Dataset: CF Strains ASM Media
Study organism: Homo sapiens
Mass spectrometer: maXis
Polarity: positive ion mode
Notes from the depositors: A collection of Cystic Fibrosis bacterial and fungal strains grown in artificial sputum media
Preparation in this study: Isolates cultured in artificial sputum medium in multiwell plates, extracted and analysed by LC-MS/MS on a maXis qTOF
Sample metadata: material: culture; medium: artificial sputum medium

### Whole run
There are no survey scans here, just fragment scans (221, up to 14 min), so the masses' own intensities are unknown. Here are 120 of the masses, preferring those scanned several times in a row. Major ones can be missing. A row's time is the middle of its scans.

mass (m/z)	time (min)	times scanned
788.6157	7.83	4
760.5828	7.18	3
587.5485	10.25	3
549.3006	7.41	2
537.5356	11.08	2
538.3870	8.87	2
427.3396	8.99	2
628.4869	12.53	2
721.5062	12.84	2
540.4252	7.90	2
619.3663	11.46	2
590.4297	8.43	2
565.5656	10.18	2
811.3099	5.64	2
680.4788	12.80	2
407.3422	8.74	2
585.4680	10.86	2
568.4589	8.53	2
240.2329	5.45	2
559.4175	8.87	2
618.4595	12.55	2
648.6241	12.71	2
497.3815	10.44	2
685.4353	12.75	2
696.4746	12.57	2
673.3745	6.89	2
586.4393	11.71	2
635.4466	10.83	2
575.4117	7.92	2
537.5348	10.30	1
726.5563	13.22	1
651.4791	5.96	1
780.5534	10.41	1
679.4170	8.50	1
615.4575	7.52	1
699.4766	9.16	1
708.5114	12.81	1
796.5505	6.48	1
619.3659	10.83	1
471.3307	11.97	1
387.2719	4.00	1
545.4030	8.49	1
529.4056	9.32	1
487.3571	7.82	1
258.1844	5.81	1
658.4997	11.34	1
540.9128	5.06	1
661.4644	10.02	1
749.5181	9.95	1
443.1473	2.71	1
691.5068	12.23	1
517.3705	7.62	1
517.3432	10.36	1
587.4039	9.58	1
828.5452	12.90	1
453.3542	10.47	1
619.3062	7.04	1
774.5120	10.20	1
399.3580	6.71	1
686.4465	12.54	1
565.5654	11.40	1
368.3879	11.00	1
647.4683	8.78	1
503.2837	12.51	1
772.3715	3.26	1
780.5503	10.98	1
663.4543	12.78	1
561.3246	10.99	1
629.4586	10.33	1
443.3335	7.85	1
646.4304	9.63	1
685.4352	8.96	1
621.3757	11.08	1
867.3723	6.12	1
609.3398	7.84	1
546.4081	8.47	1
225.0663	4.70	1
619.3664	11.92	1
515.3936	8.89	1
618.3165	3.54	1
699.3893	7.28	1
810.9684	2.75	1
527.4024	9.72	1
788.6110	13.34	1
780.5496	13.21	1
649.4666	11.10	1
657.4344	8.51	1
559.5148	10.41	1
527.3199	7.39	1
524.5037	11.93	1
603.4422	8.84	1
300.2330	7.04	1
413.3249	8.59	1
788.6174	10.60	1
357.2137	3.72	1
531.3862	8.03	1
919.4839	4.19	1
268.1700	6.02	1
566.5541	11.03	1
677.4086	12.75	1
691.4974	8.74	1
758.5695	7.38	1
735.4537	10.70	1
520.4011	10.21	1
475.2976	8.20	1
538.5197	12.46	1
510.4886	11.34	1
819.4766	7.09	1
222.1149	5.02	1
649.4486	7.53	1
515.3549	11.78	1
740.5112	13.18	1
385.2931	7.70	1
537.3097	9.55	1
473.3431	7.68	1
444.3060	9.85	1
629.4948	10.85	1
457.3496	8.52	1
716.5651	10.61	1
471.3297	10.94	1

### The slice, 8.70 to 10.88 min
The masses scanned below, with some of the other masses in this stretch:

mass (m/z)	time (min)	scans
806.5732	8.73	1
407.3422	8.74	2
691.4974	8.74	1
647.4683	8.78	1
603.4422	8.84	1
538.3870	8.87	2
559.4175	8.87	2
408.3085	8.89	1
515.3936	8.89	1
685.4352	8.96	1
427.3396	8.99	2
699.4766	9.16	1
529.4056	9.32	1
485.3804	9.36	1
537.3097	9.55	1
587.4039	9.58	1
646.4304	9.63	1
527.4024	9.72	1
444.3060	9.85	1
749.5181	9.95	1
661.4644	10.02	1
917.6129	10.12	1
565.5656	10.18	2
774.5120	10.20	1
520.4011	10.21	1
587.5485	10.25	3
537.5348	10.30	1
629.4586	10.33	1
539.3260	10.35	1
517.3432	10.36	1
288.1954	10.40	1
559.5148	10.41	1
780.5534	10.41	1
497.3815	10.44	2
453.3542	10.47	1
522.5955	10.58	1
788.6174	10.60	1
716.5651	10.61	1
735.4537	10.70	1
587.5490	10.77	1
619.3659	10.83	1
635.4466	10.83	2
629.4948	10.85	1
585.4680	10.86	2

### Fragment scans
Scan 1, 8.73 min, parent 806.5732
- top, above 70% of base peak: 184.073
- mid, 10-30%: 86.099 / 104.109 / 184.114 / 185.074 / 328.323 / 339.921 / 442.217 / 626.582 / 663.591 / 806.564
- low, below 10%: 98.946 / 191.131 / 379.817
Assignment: Likely formula C46H80NO8P ([M+H]+, ion C46H81NO8P+). (p = 0.75). Class: Glycerophospholipids.
Annotated peaks:
184.073 = C5H15NO4P+
328.323 = C20H42NO2+
663.591 = C42H79O5+ loss of C4H2NO3P
806.564 = precursor

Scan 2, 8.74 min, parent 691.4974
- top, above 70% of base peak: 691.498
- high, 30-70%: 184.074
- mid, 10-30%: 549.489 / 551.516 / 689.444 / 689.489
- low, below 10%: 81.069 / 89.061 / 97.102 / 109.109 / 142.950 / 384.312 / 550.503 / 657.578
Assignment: Low-mass fragments fit 97.102 C7H13+, 89.061 C4H9O2+.

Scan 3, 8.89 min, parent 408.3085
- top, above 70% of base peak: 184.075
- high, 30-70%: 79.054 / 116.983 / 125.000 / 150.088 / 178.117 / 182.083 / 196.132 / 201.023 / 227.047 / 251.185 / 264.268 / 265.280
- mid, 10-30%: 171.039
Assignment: Low-mass fragments fit 171.039 C6H7N2O4+, 79.054 C6H7+.

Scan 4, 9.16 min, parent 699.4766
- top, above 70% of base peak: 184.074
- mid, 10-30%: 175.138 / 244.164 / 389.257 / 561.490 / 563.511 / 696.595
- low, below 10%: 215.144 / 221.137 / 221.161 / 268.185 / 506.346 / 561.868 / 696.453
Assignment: Unassigned.

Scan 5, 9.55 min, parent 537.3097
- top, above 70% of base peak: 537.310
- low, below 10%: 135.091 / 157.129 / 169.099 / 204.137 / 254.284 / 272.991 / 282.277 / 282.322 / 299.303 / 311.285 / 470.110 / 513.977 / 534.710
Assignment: Best ion formula, uncertain: C31H47NaO4P+. This ion alone may not settle the call.

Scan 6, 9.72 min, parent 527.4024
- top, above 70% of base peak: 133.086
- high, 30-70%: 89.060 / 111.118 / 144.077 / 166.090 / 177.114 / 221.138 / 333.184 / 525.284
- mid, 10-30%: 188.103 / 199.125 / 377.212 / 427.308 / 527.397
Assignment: Low-mass fragments fit 111.118 C8H15+, 89.060 C4H9O2+.

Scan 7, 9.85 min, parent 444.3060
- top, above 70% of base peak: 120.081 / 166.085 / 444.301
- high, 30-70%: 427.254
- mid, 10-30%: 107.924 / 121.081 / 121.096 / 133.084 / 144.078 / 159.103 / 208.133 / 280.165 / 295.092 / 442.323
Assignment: Low-mass fragments fit 121.096 C4H13N2O2+, 120.081 C8H10N+.

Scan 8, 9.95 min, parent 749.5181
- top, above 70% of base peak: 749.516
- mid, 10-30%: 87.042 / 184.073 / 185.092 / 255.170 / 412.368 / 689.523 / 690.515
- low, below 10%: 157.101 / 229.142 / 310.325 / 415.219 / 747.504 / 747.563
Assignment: Low-mass fragments fit 157.101 C12H13+.

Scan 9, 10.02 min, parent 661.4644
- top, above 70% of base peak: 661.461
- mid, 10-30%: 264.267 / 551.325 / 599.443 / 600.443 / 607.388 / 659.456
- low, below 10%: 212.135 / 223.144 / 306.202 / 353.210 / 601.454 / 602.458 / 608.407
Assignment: Best ion formula, uncertain: C37H66NaO8+. This spectrum alone may not be enough to confirm it.

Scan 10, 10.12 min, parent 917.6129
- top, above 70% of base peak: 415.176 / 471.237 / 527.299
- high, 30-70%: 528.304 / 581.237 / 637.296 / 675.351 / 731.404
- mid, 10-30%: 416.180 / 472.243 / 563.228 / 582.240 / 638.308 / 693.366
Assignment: [M+H]+ of C56H84O10; best candidate, uncertain: CC(C)(C)c1cc(CCC(=O)OCC(CO)(COC(=O)CCc2cc(C(C)(C)C)c(O)c(C(C)(C)C)c2)COC(=O)CCc2cc(C(C)(C)C)c(O)c(C(C)(C)C)c2)cc(C(C)(C)C)c1O. This scan alone may not settle the call. (p = 0.68).
Annotated peaks:
415.176 = C23H27O7+
471.237 = C27H35O7+
527.299 = C31H43O7+
563.228 = C32H35O9+
581.237 = C32H37O10+
637.296 = C36H45O10+
675.351 = C40H51O9+
693.366 = C40H53O10+
Candidates for C56H84O10 [M+H]+, with the chance of each:
CC(C)(C)c1cc(CCC(=O)OCC(CO)(COC(=O)CCc2cc(C(C)(C)C)c(O)c(C(C)(C)C)c2)COC(=O)CCc2cc(C(C)(C)C)c(O)c(C(C)(C)C)c2)cc(C(C)(C)C)c1O (68%)
not listed (32%)

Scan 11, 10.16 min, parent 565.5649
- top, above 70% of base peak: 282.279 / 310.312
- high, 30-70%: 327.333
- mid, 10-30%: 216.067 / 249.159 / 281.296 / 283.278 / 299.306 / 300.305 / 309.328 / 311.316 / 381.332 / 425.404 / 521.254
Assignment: Best ion formula, uncertain: C36H73N2O2+. (p = 0.58).
Annotated peaks:
281.296 = C18H37N2+
282.279 = C18H36NO+
299.306 = C18H39N2O+
309.328 = C20H41N2+
310.312 = C20H40NO+
Candidates for C36H72N2O2 [M+H]+, with the chance of each:
N-[2-(hexadecanoylamino)ethyl]octadecanamide, CCCCCCCCCCCCCCCCCC(=O)NCCNC(=O)CCCCCCCCCCCCCCC (29%)
N-[4-(hexadecanoylamino)butyl]hexadecanamide, CCCCCCCCCCCCCCCC(=O)NCCCCNC(=O)CCCCCCCCCCCCCCC (10%)
not listed (61%)

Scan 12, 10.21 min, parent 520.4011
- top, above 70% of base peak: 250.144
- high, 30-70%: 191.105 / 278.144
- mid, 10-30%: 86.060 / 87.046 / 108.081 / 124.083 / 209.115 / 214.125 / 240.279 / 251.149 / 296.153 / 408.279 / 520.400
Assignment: Low-mass fragments fit 108.081 C7H10N+, 86.060 C4H8NO+.

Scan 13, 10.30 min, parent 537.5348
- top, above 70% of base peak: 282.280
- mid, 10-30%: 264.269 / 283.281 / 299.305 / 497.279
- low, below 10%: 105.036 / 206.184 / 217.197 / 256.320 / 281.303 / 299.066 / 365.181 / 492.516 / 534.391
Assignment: Best ion formula, uncertain: C34H69N2O2+. (p = 0.61).
Annotated peaks:
217.197 = C16H25+
264.269 = C18H34N+
282.280 = C18H36NO+
299.305 = C18H39N2O+
492.516 = C33H66NO+ loss of CH3NO
Candidates for C34H68N2O2 [M+H]+, with the chance of each:
N-[2-(hexadecanoylamino)ethyl]hexadecanamide, CCCCCCCCCCCCCCCC(=O)NCCNC(=O)CCCCCCCCCCCCCCC (38%)
not listed (62%)

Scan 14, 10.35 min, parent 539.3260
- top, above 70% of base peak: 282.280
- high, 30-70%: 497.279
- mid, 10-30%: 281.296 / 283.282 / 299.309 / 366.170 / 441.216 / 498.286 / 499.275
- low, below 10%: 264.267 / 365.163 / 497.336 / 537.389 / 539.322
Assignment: Best ion formula, uncertain: C31H49NaO4P+. This ion alone may not settle the call. Much of the strong signal is not assigned to this ion.

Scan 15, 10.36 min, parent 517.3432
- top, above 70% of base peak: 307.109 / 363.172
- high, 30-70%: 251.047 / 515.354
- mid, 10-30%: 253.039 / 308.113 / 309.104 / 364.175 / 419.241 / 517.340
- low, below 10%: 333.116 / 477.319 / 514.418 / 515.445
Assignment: Best ion formula, uncertain: C31H50O4P+. This ion alone may not settle the call. (p = 0.56).
Annotated peaks:
251.047 = C12H12O4P+
307.109 = C16H20O4P+
363.172 = C20H28O4P+ loss of C11H22
517.340 = precursor

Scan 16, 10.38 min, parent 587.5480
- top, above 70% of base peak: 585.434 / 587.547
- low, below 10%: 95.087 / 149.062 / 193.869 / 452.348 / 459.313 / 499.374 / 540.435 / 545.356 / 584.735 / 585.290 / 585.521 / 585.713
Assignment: Ion formula C36H72N2NaO2+; adduct and structure open. This ion alone may not settle the call.

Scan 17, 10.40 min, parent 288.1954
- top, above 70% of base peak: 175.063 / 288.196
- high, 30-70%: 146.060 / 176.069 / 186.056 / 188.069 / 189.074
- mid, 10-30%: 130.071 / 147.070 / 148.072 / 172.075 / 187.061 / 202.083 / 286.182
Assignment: Ion formula C18H26NO2+; adduct and structure open. This scan alone may not settle the call.

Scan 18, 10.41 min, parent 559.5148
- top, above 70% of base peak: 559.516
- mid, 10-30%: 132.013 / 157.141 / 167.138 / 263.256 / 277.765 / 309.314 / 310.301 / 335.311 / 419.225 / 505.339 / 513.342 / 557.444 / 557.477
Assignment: Best ion formula, uncertain: C34H68N2NaO2+. This ion alone may not settle the call.

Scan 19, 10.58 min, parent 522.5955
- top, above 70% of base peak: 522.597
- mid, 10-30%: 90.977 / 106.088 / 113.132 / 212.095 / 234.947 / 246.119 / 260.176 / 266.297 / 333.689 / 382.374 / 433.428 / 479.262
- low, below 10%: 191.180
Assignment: Best ion formula, uncertain: C36H76N+. This scan alone may not settle the call.

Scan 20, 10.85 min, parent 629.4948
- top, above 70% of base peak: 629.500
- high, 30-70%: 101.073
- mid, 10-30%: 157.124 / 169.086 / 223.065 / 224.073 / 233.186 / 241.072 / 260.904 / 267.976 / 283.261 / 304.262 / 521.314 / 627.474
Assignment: Low-mass fragments fit 157.124 C9H17O2+.

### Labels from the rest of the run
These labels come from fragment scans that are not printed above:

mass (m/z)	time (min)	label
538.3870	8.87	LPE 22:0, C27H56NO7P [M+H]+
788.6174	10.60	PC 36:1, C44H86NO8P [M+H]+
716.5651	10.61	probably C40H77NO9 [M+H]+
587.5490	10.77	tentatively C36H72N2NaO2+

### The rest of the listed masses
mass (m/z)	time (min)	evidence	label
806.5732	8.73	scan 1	probably C46H80NO8P [M+H]+
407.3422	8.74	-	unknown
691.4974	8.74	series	likely an ethoxylated polymer, one of a series 44.026 Da apart in neutral mass
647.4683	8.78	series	likely an ethoxylated polymer, one of a series 44.026 Da apart in neutral mass
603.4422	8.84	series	likely an ethoxylated polymer, one of a series 44.026 Da apart in neutral mass
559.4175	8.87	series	likely an ethoxylated polymer, one of a series 44.026 Da apart in neutral mass
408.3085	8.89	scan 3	unknown
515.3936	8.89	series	likely an ethoxylated polymer, one of a series 44.026 Da apart in neutral mass
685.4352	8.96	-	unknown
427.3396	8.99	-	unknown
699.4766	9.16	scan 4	unknown
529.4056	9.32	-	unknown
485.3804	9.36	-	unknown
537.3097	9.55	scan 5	tentatively C31H47NaO4P+
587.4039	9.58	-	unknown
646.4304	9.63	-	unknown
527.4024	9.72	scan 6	unknown
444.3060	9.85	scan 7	unknown
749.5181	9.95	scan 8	unknown
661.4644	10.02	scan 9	tentatively C37H66NaO8+
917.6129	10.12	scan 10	tentatively CC(C)(C)c1cc(CCC(=O)OCC(CO)(COC(=O)CCc2cc(C(C)(C)C)c(O)c(C(C)(C)C)c2)COC(=O)CCc2cc(C(C)(C)C)c(O)c(C(C)(C)C)c2)cc(C(C)(C)C)c1O, C56H84O10 [M+H]+, usually a lab contaminant
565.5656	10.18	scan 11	tentatively C36H73N2O2+
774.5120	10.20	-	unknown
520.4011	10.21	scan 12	unknown
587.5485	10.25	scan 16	probably C36H72N2NaO2+
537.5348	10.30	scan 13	tentatively C34H69N2O2+
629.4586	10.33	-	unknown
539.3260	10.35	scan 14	tentatively C31H49NaO4P+ (the spectrum may be mixed)
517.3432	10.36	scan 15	tentatively C31H50O4P+
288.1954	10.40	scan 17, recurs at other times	probably C18H26NO2+ (perhaps background, or a peak's tail)
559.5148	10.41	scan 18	tentatively C34H68N2NaO2+
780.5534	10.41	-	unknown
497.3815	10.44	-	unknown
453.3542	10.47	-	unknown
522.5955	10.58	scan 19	tentatively C36H76N+
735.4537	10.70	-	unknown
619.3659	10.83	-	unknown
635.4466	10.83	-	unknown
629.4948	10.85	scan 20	unknown
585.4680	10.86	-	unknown